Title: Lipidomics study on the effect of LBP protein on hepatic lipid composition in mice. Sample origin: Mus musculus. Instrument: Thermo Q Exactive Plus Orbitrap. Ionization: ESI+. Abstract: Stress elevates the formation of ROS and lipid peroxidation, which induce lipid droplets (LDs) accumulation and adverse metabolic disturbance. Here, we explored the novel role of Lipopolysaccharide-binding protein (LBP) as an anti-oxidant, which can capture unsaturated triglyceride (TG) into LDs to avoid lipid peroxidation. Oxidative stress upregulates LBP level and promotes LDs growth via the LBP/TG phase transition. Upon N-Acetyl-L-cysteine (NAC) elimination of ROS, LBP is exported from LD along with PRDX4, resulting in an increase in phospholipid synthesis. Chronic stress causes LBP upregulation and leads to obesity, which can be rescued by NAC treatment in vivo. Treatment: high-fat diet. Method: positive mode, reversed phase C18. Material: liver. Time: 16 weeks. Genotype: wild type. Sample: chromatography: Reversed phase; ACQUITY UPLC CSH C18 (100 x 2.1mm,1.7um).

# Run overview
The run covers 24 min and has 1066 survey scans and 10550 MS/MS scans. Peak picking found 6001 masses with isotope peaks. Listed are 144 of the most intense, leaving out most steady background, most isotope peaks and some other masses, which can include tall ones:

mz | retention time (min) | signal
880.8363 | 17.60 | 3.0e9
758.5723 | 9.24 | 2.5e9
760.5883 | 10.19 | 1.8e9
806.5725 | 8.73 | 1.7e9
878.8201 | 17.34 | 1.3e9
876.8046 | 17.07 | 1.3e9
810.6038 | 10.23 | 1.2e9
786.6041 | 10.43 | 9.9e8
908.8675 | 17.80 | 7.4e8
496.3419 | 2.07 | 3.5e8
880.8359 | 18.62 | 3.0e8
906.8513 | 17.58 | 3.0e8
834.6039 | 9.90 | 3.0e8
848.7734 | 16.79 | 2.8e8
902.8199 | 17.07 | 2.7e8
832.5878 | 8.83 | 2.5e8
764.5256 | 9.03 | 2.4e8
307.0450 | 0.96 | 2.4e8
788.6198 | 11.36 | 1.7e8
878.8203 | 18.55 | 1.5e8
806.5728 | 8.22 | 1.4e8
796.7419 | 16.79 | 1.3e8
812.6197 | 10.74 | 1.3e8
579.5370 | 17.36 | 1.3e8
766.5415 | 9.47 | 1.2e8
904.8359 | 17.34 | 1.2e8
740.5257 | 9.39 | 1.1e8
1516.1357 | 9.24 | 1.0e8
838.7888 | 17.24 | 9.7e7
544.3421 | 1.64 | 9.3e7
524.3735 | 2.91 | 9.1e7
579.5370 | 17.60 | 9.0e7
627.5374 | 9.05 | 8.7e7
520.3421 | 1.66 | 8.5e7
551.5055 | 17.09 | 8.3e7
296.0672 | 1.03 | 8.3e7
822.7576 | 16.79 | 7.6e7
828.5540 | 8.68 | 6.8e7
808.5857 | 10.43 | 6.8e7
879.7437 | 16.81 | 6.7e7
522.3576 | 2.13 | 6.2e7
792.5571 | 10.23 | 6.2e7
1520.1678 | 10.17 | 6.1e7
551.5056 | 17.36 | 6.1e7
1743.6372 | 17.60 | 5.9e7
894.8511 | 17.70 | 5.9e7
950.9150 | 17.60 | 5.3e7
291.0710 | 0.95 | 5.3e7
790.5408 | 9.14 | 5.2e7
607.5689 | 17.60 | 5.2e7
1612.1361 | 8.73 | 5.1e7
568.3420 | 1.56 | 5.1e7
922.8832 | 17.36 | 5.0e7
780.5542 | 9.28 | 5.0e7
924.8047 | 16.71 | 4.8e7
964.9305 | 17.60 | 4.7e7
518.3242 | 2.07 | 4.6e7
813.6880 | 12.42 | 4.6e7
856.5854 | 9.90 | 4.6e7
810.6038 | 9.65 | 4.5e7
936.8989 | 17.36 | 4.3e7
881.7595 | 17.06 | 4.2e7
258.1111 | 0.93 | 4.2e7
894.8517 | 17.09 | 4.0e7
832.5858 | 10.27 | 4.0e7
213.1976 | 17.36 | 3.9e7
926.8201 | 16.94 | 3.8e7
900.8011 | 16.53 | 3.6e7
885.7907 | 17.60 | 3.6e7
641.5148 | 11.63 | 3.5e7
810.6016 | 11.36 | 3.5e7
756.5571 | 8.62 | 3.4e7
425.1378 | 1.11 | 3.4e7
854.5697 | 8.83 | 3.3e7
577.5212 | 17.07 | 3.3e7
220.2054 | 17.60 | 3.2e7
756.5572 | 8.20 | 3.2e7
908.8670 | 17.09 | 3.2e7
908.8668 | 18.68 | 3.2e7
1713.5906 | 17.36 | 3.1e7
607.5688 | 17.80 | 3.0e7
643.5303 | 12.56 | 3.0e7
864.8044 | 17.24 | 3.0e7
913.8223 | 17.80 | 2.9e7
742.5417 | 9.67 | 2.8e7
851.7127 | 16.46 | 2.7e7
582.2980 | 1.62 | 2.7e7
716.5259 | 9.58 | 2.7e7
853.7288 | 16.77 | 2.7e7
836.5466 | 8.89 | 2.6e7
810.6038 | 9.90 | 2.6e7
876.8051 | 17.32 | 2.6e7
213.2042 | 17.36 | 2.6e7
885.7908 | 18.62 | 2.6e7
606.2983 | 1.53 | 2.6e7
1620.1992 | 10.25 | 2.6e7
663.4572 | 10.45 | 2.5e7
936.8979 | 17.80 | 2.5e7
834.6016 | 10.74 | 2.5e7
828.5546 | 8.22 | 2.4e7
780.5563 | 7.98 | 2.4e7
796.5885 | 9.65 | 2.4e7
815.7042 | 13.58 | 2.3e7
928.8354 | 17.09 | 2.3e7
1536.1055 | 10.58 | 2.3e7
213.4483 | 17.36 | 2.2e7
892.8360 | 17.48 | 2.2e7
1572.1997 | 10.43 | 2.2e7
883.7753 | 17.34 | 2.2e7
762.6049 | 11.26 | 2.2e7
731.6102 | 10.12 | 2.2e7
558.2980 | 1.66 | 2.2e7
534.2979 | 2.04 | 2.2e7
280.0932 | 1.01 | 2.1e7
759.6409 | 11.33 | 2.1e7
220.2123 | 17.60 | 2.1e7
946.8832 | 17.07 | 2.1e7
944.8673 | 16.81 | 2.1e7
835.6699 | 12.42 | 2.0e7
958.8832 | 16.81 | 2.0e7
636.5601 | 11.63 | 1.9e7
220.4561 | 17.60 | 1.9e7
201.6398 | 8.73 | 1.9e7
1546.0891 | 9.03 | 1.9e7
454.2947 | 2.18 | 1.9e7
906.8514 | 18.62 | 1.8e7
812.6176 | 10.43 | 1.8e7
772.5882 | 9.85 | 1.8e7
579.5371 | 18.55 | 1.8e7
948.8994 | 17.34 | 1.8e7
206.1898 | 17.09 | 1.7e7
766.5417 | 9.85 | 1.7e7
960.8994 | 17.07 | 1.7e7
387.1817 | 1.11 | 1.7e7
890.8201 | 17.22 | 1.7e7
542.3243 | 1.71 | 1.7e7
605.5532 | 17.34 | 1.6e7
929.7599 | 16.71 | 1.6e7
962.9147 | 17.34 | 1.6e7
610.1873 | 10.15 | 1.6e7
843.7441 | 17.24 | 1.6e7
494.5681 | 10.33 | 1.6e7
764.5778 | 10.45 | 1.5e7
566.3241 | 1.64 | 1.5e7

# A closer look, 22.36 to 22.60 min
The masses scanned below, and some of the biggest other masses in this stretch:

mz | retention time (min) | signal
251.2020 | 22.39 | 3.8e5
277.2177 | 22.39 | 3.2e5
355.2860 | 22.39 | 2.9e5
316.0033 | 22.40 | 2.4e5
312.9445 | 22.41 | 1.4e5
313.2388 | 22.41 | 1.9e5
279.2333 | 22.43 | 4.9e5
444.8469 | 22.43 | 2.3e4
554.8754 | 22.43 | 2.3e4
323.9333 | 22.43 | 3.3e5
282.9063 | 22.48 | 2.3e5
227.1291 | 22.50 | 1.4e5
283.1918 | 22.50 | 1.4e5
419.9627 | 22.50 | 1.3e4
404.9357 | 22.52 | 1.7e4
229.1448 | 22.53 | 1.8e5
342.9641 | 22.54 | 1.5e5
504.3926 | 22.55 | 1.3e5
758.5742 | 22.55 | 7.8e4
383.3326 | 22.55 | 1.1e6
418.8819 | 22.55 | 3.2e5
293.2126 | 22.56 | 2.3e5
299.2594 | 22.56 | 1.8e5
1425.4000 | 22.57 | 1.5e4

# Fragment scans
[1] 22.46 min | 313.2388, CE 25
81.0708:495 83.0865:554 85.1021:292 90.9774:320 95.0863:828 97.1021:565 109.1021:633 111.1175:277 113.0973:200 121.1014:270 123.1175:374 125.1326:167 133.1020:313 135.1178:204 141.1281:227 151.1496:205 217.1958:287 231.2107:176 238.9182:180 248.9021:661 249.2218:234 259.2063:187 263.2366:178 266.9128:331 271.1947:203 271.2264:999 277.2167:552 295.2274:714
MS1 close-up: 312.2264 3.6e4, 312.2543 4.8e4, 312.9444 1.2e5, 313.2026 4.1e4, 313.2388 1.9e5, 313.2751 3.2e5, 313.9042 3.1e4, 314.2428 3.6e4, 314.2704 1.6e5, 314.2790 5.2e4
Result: The ion is C18H33O4+. Confidence 0.99. The spectrum may be mixed.
Peak formulas, by exact mass:
- m/z 81.0708 C6H9+
- m/z 83.0865 C6H11+
- m/z 85.1021 C6H13+
- m/z 95.0863 C7H11+
- m/z 97.1021 C7H13+
- m/z 109.1021 C8H13+
- m/z 111.1175 C8H15+
- m/z 113.0973 C7H13O+
- m/z 121.1014 C9H13+
- m/z 123.1175 C9H15+
- m/z 125.1326 C9H17+
- m/z 133.1020 C10H13+
- m/z 135.1178 C10H15+
- m/z 141.1281 C9H17O+
- m/z 151.1496 C11H19+

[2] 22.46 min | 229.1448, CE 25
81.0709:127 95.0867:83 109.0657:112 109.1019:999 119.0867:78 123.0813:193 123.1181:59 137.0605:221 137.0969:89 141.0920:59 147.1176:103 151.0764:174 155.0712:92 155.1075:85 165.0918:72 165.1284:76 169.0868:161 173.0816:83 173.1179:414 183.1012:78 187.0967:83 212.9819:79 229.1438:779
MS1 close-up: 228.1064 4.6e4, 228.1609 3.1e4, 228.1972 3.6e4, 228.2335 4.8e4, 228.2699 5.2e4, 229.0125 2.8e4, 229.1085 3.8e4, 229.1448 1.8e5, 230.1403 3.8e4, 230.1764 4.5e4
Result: Ion C12H21O4+, likely [M+H]+ of C12H20O4; structure open. Confidence 0.76.
Peak formulas, by exact mass:
- m/z 81.0709 C6H9+
- m/z 95.0867 C7H11+
- m/z 109.0657 C7H9O+
- m/z 109.1019 C8H13+
- m/z 119.0867 C9H11+
- m/z 123.0813 C8H11O+
- m/z 123.1181 C9H15+
- m/z 137.0969 C9H13O+
- m/z 141.0920 C8H13O2+
- m/z 147.1176 C11H15+
- m/z 151.0764 C9H11O2+
- m/z 155.0712 C8H11O3+
- m/z 155.1075 C9H15O2+
- m/z 165.0918 C10H13O2+
- m/z 165.1284 C11H17O+
- m/z 169.0868 C9H13O3+
- m/z 173.0816 C8H13O4+
- m/z 173.1179 C9H17O3+
- m/z 229.1438 precursor

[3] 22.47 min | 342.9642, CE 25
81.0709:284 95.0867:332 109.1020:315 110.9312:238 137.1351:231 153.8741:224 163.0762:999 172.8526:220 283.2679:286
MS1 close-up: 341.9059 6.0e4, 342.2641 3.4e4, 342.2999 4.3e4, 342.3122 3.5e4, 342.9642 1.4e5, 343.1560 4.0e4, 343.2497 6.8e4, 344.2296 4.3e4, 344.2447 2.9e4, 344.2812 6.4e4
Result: By mass alone: 109.1020 C8H13+, 95.0867 C7H11+, 81.0709 C6H9+. The spectrum may be mixed.

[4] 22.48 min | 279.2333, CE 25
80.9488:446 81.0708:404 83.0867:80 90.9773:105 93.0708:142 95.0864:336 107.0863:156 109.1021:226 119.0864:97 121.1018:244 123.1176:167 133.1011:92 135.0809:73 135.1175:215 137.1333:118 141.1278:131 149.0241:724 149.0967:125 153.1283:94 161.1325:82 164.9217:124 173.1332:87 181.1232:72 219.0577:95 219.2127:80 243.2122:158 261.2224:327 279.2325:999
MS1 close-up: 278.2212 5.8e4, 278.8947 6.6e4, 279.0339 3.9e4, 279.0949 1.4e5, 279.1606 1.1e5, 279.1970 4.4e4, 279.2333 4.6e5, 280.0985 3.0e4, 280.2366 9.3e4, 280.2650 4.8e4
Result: The ion is C18H31O2+. Confidence 1.00. Class: Fatty Acyls. The spectrum may be mixed.
Peak formulas, by exact mass:
- m/z 81.0708 C6H9+
- m/z 83.0867 C6H11+
- m/z 93.0708 C7H9+
- m/z 95.0864 C7H11+
- m/z 107.0863 C8H11+
- m/z 109.1021 C8H13+
- m/z 119.0864 C9H11+
- m/z 121.1018 C9H13+
- m/z 123.1176 C9H15+
- m/z 135.0809 C9H11O+
- m/z 135.1175 C10H15+
- m/z 137.1333 C10H17+
- m/z 141.1278 C9H17O+
- m/z 149.0967 C10H13O+
- m/z 153.1283 C10H17O+
- m/z 181.1232 C11H17O2+
- m/z 219.2127 C16H27+
- m/z 243.2122 C18H27+
- m/z 261.2224 C18H29O+
- m/z 279.2325 precursor

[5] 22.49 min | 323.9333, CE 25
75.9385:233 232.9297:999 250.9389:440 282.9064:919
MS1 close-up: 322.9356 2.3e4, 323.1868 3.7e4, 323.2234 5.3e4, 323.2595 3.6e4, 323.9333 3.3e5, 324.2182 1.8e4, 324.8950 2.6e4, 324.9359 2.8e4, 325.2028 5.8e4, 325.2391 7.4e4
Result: Reads as inorganic or metal-containing ion. This scan alone may not settle the call. Confidence 0.78.

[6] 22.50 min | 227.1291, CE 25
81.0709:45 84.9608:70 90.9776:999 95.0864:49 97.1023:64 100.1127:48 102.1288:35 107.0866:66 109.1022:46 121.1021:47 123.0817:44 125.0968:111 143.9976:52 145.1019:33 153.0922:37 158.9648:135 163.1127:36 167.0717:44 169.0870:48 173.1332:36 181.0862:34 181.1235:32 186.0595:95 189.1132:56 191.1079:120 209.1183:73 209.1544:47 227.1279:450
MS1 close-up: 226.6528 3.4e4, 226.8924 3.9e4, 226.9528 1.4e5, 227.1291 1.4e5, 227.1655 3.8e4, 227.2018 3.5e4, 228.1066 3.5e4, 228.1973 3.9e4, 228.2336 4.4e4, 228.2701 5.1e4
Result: Best ion formula, uncertain: C12H19O4+. May be an in-source fragment. Some main peaks are unassigned, so the spectrum may be mixed. The spectrum may be mixed.

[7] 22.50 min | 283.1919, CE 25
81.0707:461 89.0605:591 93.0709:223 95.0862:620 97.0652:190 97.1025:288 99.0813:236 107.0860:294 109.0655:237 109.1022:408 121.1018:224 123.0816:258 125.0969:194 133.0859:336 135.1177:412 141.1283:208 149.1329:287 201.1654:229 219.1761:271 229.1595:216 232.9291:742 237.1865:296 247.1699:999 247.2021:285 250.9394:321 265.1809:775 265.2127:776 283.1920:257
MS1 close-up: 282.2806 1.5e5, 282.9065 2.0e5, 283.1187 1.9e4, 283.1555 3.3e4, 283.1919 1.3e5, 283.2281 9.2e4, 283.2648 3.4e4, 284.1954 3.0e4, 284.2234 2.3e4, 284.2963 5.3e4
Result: The ion is C16H27O4+. Confidence 0.99. The spectrum may be mixed.
Peak formulas, by exact mass:
- m/z 81.0707 C6H9+
- m/z 93.0709 C7H9+
- m/z 95.0862 C7H11+
- m/z 97.0652 C6H9O+
- m/z 97.1025 C7H13+
- m/z 99.0813 C6H11O+
- m/z 107.0860 C8H11+
- m/z 109.0655 C7H9O+
- m/z 109.1022 C8H13+
- m/z 121.1018 C9H13+
- m/z 123.0816 C8H11O+
- m/z 125.0969 C8H13O+
- m/z 135.1177 C10H15+
- m/z 141.1283 C9H17O+
- m/z 149.1329 C11H17+
- m/z 201.1654 C15H21+
- m/z 219.1761 C15H23O+
- m/z 237.1865 C15H25O2+
- m/z 265.1809 C16H25O3+
- m/z 283.1920 precursor

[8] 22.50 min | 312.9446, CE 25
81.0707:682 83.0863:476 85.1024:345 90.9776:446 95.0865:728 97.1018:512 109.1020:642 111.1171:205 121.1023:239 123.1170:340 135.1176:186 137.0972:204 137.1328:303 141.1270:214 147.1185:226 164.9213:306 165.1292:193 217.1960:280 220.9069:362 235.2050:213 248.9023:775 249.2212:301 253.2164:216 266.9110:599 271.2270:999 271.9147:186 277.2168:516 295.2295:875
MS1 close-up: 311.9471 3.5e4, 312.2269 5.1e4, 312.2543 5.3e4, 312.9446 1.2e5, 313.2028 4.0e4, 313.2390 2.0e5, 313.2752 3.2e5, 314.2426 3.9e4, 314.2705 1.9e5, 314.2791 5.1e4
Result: By mass alone: 111.1171 C8H15+, 109.1020 C8H13+, 97.1018 C7H13+, 95.0865 C7H11+, 85.1024 C6H13+, 83.0863 C6H11+, 81.0707 C6H9+. The spectrum may be mixed.

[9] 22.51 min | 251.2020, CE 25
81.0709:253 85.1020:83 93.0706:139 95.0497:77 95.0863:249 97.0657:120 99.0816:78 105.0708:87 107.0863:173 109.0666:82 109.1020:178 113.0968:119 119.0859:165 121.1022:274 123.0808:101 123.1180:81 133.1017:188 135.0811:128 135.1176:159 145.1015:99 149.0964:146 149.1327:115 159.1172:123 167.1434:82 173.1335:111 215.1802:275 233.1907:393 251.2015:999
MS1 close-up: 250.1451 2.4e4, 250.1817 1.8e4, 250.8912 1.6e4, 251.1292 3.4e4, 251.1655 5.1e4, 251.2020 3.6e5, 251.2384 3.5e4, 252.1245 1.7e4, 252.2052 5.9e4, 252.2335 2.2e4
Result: The ion is C16H27O2+. Confidence 1.00.
Peak formulas, by exact mass:
- m/z 81.0709 C6H9+
- m/z 85.1020 C6H13+
- m/z 93.0706 C7H9+
- m/z 95.0497 C6H7O+
- m/z 95.0863 C7H11+
- m/z 97.0657 C6H9O+
- m/z 99.0816 C6H11O+
- m/z 105.0708 C8H9+
- m/z 107.0863 C8H11+
- m/z 109.0666 C7H9O+
- m/z 109.1020 C8H13+
- m/z 113.0968 C7H13O+
- m/z 119.0859 C9H11+
- m/z 121.1022 C9H13+
- m/z 123.0808 C8H11O+
- m/z 123.1180 C9H15+
- m/z 133.1017 C10H13+
- m/z 135.0811 C9H11O+
- m/z 135.1176 C10H15+
- m/z 149.0964 C10H13O+
- m/z 149.1327 C11H17+
- m/z 173.1335 C13H17+
- m/z 215.1802 C16H23+
- m/z 251.2015 precursor

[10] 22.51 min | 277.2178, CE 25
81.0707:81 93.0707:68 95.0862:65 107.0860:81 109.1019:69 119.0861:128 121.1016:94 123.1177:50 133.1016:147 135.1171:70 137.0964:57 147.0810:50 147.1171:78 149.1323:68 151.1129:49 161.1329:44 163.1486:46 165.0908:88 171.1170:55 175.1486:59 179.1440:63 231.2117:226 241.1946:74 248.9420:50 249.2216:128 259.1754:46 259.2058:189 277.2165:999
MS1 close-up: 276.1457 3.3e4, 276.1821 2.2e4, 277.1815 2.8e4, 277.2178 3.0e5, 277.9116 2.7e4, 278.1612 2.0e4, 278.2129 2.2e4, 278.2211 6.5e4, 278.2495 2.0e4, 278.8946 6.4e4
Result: By mass alone: 151.1129 C10H15O+, 123.1177 C9H15+, 121.1016 C9H13+, 119.0861 C9H11+, 109.1019 C8H13+, 107.0860 C8H11+, 95.0862 C7H11+, 93.0707 C7H9+, 81.0707 C6H9+.

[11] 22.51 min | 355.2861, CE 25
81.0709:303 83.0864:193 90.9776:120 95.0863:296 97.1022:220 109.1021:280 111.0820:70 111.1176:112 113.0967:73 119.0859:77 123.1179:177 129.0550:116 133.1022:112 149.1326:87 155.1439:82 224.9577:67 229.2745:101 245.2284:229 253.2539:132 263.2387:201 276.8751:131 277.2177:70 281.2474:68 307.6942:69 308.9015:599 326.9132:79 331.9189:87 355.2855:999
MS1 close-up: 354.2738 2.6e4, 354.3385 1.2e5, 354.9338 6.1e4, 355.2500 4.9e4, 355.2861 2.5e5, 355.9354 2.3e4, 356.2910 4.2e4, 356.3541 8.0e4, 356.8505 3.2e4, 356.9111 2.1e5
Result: The ion is C21H39O4+. Confidence 0.99.
Peak formulas, by exact mass:
- m/z 81.0709 C6H9+
- m/z 83.0864 C6H11+
- m/z 95.0863 C7H11+
- m/z 97.1022 C7H13+
- m/z 109.1021 C8H13+
- m/z 111.0820 C7H11O+
- m/z 111.1176 C8H15+
- m/z 113.0967 C7H13O+
- m/z 119.0859 C9H11+
- m/z 123.1179 C9H15+
- m/z 129.0550 C6H9O3+
- m/z 133.1022 C10H13+
- m/z 155.1439 C10H19O+
- m/z 245.2284 C18H29+
- m/z 253.2539 C17H33O+
- m/z 263.2387 C18H31O+
- m/z 277.2177 C18H29O2+
- m/z 355.2855 precursor

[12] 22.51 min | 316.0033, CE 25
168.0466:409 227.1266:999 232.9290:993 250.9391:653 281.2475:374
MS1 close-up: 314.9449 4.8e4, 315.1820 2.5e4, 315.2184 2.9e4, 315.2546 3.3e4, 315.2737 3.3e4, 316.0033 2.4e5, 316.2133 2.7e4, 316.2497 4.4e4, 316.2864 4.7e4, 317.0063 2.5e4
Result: Reads as inorganic or metal-containing ion. This scan alone may not settle the call. Confidence 0.78.

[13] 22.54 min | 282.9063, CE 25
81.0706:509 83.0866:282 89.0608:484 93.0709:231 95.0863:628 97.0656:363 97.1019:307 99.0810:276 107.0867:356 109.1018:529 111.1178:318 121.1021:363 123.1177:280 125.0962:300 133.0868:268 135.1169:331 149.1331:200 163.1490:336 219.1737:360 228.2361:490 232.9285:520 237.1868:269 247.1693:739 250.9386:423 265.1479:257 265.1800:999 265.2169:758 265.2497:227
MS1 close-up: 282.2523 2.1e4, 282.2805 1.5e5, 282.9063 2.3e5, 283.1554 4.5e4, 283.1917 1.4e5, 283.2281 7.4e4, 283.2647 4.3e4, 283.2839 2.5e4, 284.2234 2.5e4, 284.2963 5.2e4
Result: By mass alone: 81.0706 C6H9+. The spectrum may be mixed.

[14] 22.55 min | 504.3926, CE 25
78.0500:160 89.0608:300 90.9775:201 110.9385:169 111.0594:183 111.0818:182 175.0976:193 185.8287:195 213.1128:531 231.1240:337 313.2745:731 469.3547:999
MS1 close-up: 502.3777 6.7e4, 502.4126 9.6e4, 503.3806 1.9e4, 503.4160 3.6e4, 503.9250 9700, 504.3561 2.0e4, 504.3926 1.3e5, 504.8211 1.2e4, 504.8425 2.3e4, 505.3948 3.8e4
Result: Ion C27H54NO7+, likely [M+NH4]+ of C27H50O7; structure open.

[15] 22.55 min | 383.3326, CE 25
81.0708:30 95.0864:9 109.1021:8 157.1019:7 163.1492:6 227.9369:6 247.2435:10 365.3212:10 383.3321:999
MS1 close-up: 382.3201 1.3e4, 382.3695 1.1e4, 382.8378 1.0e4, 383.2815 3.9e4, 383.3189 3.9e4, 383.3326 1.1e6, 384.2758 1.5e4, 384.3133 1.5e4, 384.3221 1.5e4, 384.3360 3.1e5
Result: Tentatively 3,5-cholestadien-7-one, CC(C)CCCC(C)C1CCC2C3C(=O)C=C4C=CCCC4(C)C3CCC12C (C27H42O, [M+H]+). Confidence 0.51. Class: Steroids and steroid derivatives.
Peak formulas, by exact mass:
- m/z 81.0708 C6H9+
- m/z 95.0864 C7H11+
- m/z 109.1021 C8H13+
- m/z 157.1019 C12H13+
- m/z 163.1492 C12H19+
- m/z 247.2435 C18H31+
- m/z 383.3321 precursor
Structure candidates, most likely first:
- 3,5-cholestadien-7-one, CC(C)CCCC(C)C1CCC2C3C(=O)C=C4C=CCCC4(C)C3CCC12C as [M+H]+: 0.51
- CC(C)CCCC(C)C1CCC2C3=CC=C4CC(=O)CCC4(C)C3CCC21C as [M+H]+: 0.13
- 7-Oxocholesterol, CC(C)CCCC(C)C1CCC2C3C(=O)C=C4CC(O)CCC4(C)C3CCC12C as [M+H-H2O]+: 0.04
- CC(C)CCCC(C)C1CCC2C3C(C=O)=C4C=CCCC4(C)C3CCC12C as [M+H]+: 0.04
- something else: 0.28

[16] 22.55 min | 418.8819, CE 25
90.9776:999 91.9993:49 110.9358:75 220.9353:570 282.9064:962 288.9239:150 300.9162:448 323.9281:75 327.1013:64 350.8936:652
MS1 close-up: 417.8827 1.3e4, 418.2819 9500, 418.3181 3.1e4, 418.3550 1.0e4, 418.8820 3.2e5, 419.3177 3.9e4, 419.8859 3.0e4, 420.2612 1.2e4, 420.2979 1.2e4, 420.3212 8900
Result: Reads as inorganic or metal-containing ion. Confidence 0.80.

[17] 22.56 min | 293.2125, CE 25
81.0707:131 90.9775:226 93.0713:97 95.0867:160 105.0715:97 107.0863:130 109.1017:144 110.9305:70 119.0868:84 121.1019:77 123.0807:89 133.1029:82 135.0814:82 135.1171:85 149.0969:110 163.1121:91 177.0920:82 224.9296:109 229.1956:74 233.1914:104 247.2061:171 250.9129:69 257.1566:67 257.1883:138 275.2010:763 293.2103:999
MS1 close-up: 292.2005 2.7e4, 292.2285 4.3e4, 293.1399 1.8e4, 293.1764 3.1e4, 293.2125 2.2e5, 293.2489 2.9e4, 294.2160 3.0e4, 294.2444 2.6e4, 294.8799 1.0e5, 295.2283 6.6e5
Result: Losses from the precursor: C2H4O2 to 233.1914. By mass alone: 135.0814 C9H11O+, 121.1019 C9H13+, 119.0868 C9H11+, 109.1017 C8H13+, 107.0863 C8H11+, 95.0867 C7H11+, 93.0713 C7H9+, 81.0707 C6H9+.

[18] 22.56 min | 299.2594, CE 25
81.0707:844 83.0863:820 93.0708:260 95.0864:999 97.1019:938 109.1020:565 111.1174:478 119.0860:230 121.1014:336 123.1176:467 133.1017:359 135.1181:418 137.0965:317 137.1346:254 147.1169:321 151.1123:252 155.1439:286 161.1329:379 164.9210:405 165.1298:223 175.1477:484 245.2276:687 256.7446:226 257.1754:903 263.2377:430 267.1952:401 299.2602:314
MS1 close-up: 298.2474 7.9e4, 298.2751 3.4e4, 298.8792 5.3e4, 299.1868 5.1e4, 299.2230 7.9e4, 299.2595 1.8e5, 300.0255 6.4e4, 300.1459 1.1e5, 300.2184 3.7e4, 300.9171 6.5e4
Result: Ion C18H35O3+, likely [M+H]+ of C18H34O3; structure open. Confidence 0.77. The spectrum may be mixed.
Peak formulas, by exact mass:
- m/z 81.0707 C6H9+
- m/z 83.0863 C6H11+
- m/z 93.0708 C7H9+
- m/z 95.0864 C7H11+
- m/z 97.1019 C7H13+
- m/z 109.1020 C8H13+
- m/z 111.1174 C8H15+
- m/z 119.0860 C9H11+
- m/z 121.1014 C9H13+
- m/z 123.1176 C9H15+
- m/z 133.1017 C10H13+
- m/z 135.1181 C10H15+
- m/z 137.0965 C9H13O+
- m/z 137.1346 C10H17+
- m/z 151.1123 C10H15O+
- m/z 155.1439 C10H19O+
- m/z 161.1329 C12H17+
- m/z 245.2276 C18H29+
- m/z 299.2602 precursor
Structure candidates for C18H34O3 [M+H]+, most likely first:
- FA 18:1+1O, CCCCCCCCC1OC1CCCCCCCC(=O)O: 0.07
- 10-Oxooctadecanoic acid, CCCCCCCCC(=O)CCCCCCCCC(=O)O: 0.05
- 12-Oxooctadecanoic acid, CCCCCCC(=O)CCCCCCCCCCC(=O)O: 0.04
- something else: 0.84

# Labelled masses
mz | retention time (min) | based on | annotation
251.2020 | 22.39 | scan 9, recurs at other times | C16H27O2+ (perhaps background, or a peak's tail)
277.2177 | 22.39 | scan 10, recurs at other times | unassigned (perhaps background, or a peak's tail)
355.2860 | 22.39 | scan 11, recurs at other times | C21H39O4+ (perhaps background, or a peak's tail)
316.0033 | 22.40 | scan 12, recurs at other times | probably an inorganic or metal-containing ion (perhaps background, or a peak's tail)
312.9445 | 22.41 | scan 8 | unassigned
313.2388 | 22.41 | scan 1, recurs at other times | C18H33O4+ (the spectrum may be mixed) (perhaps background, or a peak's tail)
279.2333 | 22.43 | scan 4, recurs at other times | C18H31O2+ (the spectrum may be mixed) (perhaps background, or a peak's tail)
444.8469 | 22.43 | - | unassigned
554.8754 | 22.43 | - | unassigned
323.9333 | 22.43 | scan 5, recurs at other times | probably an inorganic or metal-containing ion (perhaps background, or a peak's tail)
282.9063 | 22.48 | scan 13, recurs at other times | unassigned (perhaps background, or a peak's tail)
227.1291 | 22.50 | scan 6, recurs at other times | tentatively C12H19O4+ (the spectrum may be mixed) (perhaps background, or a peak's tail)
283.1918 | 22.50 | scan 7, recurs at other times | C16H27O4+ (the spectrum may be mixed) (perhaps background, or a peak's tail)
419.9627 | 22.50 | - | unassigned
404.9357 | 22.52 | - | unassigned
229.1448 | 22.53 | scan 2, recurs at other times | probably C12H20O4 [M+H]+ (perhaps background, or a peak's tail)
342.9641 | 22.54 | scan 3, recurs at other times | unassigned (perhaps background, or a peak's tail)
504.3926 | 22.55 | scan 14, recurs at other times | probably C27H50O7 [M+NH4]+ (perhaps background, or a peak's tail)
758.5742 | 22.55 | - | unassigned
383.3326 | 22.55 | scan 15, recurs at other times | tentatively 3,5-cholestadien-7-one, C27H42O [M+H]+ (perhaps background, or a peak's tail)
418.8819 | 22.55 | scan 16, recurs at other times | probably an inorganic or metal-containing ion (perhaps background, or a peak's tail)
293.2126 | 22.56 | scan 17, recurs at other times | unassigned (perhaps background, or a peak's tail)
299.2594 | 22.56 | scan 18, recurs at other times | probably C18H34O3 [M+H]+ (the spectrum may be mixed) (perhaps background, or a peak's tail)
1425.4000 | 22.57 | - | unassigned